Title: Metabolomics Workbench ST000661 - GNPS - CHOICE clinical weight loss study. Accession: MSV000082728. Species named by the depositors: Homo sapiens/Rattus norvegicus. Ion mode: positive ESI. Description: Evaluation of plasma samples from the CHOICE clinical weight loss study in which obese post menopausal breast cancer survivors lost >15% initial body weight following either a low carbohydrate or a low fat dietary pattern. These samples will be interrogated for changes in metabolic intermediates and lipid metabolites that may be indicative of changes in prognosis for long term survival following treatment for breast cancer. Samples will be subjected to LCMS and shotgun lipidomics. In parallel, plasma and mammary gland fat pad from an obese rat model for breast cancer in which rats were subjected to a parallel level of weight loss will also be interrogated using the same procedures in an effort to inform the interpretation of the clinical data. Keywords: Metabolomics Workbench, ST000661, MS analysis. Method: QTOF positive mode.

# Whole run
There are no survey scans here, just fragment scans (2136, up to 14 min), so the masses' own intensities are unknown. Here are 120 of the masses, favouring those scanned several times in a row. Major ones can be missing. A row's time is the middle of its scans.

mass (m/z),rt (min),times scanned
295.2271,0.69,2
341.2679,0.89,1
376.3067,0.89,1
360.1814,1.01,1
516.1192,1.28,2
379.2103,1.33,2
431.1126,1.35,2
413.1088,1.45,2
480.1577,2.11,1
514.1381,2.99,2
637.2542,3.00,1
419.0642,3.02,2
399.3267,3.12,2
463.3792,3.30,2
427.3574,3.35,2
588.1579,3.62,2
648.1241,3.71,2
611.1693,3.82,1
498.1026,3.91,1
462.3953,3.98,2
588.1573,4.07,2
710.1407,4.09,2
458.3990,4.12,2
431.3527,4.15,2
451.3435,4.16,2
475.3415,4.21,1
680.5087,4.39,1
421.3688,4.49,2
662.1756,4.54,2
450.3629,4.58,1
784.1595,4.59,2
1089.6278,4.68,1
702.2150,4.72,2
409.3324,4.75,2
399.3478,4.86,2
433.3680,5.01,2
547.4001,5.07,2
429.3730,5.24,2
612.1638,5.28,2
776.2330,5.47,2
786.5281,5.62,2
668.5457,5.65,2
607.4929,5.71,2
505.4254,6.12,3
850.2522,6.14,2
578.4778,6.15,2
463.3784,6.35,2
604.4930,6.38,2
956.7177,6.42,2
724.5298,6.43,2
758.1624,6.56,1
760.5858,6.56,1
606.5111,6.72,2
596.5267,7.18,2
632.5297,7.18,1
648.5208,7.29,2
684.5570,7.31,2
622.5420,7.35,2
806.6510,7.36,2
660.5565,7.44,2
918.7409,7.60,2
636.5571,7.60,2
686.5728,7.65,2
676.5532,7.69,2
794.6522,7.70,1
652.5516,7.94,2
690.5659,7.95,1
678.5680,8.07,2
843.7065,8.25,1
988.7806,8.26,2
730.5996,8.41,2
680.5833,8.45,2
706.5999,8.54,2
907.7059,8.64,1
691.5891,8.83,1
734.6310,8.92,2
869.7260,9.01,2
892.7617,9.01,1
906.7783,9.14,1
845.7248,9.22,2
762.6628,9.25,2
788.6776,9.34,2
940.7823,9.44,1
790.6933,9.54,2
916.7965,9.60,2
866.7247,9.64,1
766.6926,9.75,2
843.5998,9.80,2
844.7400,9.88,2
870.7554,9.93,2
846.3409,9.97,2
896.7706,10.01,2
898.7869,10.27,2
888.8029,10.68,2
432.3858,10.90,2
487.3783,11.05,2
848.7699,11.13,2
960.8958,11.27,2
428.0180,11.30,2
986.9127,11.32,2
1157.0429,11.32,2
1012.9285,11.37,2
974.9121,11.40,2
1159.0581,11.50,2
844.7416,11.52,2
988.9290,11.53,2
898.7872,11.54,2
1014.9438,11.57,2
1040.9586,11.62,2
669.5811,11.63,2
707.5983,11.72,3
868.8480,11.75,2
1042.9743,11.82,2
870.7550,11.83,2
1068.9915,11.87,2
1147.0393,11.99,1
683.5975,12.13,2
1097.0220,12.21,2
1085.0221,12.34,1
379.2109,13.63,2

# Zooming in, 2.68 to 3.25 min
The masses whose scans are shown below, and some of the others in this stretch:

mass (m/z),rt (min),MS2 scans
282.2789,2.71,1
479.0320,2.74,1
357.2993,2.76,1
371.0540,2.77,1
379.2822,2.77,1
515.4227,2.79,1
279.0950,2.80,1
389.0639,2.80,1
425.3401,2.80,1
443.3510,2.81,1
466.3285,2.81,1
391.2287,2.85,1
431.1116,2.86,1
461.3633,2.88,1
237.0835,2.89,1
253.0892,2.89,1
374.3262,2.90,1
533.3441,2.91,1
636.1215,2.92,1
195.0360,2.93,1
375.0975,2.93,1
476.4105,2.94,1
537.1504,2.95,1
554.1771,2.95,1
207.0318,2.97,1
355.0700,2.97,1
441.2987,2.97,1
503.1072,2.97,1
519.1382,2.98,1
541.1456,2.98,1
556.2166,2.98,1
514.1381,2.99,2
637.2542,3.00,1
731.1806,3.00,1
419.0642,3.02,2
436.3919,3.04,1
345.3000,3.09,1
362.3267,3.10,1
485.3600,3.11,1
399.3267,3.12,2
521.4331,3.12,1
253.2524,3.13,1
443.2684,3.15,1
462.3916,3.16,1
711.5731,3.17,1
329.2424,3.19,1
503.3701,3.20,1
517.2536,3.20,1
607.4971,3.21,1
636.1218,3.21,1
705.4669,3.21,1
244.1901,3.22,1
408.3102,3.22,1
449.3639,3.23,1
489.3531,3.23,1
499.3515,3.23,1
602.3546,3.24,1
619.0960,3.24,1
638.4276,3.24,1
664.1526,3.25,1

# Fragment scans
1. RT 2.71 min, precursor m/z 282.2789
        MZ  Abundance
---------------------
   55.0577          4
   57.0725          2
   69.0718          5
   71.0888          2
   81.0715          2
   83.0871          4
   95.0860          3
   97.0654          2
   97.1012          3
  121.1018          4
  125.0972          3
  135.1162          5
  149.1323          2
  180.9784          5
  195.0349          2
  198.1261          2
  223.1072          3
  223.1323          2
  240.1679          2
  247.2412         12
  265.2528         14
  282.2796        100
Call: Composition C18H36NO+; not identified further.

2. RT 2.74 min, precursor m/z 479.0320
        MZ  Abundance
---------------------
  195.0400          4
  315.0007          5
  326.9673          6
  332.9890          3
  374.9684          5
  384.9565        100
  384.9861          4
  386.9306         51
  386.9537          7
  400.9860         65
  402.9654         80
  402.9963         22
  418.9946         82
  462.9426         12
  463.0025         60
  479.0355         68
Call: Reads as inorganic or metal-containing ion.

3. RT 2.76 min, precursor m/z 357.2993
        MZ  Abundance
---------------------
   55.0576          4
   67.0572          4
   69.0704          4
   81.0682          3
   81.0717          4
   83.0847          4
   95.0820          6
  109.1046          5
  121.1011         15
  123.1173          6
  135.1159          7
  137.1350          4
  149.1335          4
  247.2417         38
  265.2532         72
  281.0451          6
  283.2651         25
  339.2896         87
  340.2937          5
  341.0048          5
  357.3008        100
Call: Losses: H2O (water) to 339.2896. [M+H]+ of C21H40O4. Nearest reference: MG 18:1; the fit is partial. Compound class: monoacylglycerol.

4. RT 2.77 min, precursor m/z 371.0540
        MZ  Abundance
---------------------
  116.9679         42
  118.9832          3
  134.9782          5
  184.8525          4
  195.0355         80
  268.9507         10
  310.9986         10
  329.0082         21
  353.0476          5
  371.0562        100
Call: Reads as metal adduct ion.

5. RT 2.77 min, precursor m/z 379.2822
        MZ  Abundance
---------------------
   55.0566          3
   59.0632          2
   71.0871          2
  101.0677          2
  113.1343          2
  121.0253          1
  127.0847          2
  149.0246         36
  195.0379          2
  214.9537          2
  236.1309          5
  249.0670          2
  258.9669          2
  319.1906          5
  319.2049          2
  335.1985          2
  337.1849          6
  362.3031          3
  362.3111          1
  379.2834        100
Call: Appears at about the same time as scan 3, and the two masses fit one molecule, C21H40O4, as [M+H]+ there and [M+Na]+ here. So this ion is probably C21H40NaO4+.

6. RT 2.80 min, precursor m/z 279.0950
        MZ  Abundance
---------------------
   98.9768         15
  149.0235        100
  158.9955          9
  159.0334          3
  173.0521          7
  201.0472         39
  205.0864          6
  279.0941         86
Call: Neutral losses: C6H6 to 201.0472. Composition C18H16OP+; not identified further.

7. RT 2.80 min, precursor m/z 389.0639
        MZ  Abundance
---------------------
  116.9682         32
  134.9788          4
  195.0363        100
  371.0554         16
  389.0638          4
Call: Possibly a dimer of the ion at 195.0363.

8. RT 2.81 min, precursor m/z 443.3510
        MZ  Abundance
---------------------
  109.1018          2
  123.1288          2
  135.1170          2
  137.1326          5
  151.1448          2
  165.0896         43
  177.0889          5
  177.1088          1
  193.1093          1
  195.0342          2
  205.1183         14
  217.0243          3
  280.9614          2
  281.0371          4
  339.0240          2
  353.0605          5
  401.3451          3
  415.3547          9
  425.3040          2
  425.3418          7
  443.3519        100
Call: Neutral losses: H2O to 425.3418, CO to 415.3547. Best ion formula, uncertain: C29H47O3+.

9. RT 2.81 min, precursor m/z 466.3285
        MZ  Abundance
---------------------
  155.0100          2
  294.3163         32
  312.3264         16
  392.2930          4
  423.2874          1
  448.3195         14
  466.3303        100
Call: Peaks explained: 312.3264 C20H42NO+, 294.3163 C20H40N+. C23H49NO6P+; most likely C23H48NO6P as [M+H]+. No structure assigned. Likely class: Glycerophospholipids.

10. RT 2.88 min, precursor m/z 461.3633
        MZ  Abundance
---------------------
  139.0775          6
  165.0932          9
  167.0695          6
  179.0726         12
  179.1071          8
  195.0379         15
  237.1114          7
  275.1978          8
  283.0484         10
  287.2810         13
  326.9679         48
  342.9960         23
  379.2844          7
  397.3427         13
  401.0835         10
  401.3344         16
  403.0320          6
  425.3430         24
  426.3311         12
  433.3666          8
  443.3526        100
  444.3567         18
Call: Neutral losses: H2O to 443.3526, 2 H2O to 425.3430.

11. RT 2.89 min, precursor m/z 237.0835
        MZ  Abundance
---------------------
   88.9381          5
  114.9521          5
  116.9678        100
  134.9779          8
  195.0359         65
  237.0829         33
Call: Reads as inorganic or metal-containing ion.

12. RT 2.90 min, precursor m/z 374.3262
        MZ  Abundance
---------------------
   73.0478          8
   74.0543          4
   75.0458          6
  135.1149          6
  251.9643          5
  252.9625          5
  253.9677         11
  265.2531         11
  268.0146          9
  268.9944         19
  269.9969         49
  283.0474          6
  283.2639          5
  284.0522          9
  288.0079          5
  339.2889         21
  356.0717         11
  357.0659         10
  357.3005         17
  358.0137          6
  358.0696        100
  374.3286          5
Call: Neutral losses: NH3 to 357.3005, H2O + NH3 to 339.2889. Composition C21H44NO4+; not identified further. A better scan would help confirm this. Much of the strong signal is not assigned to this ion.

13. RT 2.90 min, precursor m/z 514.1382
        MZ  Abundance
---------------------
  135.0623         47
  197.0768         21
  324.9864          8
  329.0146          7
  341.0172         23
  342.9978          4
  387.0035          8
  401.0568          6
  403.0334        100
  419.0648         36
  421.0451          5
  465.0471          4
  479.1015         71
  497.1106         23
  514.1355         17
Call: Neutral losses: NH3 to 497.1106, H2O + NH3 to 479.1015.

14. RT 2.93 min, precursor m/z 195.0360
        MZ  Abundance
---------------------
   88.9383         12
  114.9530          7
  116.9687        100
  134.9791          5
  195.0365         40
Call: Reads as inorganic or metal-containing ion.

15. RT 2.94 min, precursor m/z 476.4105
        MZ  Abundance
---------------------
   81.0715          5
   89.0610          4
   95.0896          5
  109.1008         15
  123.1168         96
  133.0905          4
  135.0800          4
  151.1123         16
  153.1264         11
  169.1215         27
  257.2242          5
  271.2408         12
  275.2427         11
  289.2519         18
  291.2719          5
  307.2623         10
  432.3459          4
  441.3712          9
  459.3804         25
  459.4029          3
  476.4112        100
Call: Fragments: 289.2519 C20H33O+, 151.1123 C10H15O+, 123.1168 C9H15+. Composition C30H54NO3+; not identified further.

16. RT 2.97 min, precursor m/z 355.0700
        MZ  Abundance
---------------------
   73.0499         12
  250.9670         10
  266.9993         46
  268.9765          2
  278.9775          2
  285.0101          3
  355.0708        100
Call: Reads as siloxane background ion.

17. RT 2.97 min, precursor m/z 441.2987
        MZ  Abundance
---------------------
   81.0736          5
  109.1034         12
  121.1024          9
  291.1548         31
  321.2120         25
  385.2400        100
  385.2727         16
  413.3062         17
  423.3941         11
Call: Best ion formula, uncertain: C26H42NaO4+.

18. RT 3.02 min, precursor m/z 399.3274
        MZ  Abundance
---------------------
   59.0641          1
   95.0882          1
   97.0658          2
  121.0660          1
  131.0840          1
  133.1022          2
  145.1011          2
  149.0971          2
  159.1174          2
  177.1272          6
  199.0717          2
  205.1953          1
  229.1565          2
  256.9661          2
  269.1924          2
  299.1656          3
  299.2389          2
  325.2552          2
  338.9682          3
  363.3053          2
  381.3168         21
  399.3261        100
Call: Neutral losses: H2O to 381.3168. Best ion formula, uncertain: C27H43O2+. Likely class: Steroids and steroid derivatives.
Candidates, with the chance of each: Calcitriol, C=C1C(=CC=C2CCCC3(C)C2CCC3C(C)CCCC(C)(C)O)CC(O)CC1O as [M+H-H2O]+ (0.25); Secalciferol, C=C1CCC(O)CC1=CC=C1CCCC2(C)C1CCC2C(C)CCC(O)C(C)(C)O as [M+H-H2O]+ (0.18); Tacalcitol, C=C1C(=CC=C2CCCC3(C)C2CCC3C(C)CCC(O)C(C)C)CC(O)CC1O as [M+H-H2O]+ (0.08); C=C1CCC(O)CC1=CC=C1CCCC2(C)C1CC(=O)C2C(C)CCCC(C)C as [M+H]+ (0.05); other (0.44)

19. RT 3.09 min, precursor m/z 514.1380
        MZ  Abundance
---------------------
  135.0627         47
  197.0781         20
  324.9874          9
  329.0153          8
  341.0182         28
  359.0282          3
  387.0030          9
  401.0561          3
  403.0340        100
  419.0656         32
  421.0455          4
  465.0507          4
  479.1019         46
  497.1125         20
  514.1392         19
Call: Neutral losses: NH3 to 497.1125, H2O + NH3 to 479.1019.

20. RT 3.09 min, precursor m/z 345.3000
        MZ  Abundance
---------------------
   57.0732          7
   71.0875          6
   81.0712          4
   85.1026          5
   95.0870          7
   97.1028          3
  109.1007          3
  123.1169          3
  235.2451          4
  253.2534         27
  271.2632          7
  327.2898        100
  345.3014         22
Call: Neutral losses: H2O to 327.2898. Probably MG 17:0, C20H40O4, as [M+H]+.

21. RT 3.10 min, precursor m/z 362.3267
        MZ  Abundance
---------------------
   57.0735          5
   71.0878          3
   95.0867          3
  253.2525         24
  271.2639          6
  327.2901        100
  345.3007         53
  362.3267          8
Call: Comes out with scan 20, and the two masses fit one molecule, C20H40O4, as [M+H]+ there and [M+NH4]+ here. Neutral losses: NH3 to 345.3007, H2O + NH3 to 327.2901. Probably MG 17:0, C20H40O4, as [M+NH4]+.

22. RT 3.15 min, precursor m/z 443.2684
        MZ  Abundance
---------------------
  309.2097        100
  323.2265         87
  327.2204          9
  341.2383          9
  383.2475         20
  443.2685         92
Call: Neutral losses: C2H4O2 to 383.2475. Tentative formulas, best first: C21H39N4O4S+ 0.09.

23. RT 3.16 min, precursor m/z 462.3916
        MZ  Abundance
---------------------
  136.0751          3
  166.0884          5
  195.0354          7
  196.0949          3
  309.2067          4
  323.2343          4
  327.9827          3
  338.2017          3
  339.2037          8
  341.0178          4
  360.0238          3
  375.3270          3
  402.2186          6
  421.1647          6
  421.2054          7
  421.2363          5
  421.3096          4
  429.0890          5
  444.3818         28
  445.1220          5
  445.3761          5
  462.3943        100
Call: Neutral losses: H2O to 444.3818. Best ion formula, uncertain: C29H52NO3+. A better scan would help confirm this.

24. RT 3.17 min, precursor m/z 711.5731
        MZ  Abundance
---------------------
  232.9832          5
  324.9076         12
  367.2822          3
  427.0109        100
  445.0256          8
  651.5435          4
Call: Best ion formula, uncertain: C40H80NaO8+. Much of the strong signal is not assigned to this ion.

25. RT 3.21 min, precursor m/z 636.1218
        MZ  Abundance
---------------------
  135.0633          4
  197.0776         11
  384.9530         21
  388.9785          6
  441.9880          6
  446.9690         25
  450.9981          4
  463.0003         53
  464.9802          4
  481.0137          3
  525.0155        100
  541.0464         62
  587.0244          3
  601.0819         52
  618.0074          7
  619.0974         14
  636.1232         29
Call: Neutral losses: NH3 to 619.0974. Tentative formulas, best first: C27H26NO17+ 0.65. If right, neutral C27H22O17, [M+NH4]+.

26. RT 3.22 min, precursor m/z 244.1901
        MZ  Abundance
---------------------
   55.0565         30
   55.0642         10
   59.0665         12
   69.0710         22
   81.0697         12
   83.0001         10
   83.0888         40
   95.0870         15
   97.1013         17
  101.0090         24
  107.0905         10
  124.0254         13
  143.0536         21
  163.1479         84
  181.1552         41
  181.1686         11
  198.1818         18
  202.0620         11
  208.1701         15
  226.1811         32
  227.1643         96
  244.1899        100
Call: Neutral losses: NH3 to 227.1643, 2 H2O to 208.1701. Best ion formula, uncertain: C13H26NO3+. This ion alone may not settle the call.

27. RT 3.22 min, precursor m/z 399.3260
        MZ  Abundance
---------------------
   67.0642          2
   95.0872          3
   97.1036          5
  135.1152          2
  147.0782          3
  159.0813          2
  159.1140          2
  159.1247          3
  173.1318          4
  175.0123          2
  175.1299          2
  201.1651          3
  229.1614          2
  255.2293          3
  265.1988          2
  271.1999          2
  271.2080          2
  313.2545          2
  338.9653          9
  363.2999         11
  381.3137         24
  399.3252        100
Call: Best ion formula, uncertain: C27H43O2+.

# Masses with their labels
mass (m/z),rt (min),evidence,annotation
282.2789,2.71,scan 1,C18H36NO+
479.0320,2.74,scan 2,probably an inorganic or metal-containing ion
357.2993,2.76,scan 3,"tentatively MG 18:1 or an isomer, C21H40O4 [M+H]+"
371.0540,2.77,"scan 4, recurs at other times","probably a metal adduct ion (perhaps background, or a peak's tail)"
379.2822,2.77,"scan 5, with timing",probably [M+Na]+ of the molecule that gives 357.2993 (tentatively MG 18:1 or an isomer)
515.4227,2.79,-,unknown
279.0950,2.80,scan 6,probably C18H16OP+
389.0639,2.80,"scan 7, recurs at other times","unknown (perhaps background, or a peak's tail)"
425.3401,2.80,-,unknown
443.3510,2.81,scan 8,tentatively C29H47O3+
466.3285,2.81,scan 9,probably C23H48NO6P [M+H]+
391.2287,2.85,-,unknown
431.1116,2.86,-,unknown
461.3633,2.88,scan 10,unknown
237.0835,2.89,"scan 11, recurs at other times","probably an inorganic or metal-containing ion (perhaps background, or a peak's tail)"
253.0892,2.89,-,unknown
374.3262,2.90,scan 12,probably C21H44NO4+ (the spectrum may be mixed)
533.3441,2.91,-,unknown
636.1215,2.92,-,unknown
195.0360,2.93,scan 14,probably an inorganic or metal-containing ion
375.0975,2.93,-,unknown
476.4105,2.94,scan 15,C30H54NO3+
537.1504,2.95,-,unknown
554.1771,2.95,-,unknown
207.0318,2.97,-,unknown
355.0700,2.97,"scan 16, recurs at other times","probably a siloxane background ion (perhaps background, or a peak's tail)"
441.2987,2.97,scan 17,tentatively C26H42NaO4+
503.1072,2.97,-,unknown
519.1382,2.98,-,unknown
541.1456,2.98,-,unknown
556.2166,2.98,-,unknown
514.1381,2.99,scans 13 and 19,unknown
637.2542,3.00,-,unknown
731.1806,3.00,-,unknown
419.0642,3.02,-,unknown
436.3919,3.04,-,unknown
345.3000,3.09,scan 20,"likely MG 17:0, C20H40O4 [M+H]+"
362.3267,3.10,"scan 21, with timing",probably [M+NH4]+ of the molecule that gives 345.3000 (likely MG 17:0)
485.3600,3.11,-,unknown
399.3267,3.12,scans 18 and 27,tentatively C27H43O2+
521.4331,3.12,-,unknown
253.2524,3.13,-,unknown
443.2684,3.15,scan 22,unknown
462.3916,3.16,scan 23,tentatively C29H52NO3+
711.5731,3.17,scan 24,tentatively C40H80NaO8+ (the spectrum may be mixed)
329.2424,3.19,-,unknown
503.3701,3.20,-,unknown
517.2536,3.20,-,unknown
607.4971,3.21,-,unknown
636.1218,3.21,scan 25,unknown
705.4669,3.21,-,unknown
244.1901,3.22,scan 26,tentatively C13H26NO3+
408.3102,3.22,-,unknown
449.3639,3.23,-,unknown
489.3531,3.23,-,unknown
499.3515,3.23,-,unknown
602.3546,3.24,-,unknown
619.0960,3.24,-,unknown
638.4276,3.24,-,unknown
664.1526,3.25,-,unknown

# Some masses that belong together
- At 2.76 min, 2 masses probably come from one molecule, tentatively MG 18:1 or an isomer (C21H40O4): 357.2993 [M+H]+ and 379.2822 [M+Na]+.
- At 3.09 min, 2 masses probably come from one molecule, likely MG 17:0 (C20H40O4): 345.3000 [M+H]+ and 362.3267 [M+NH4]+.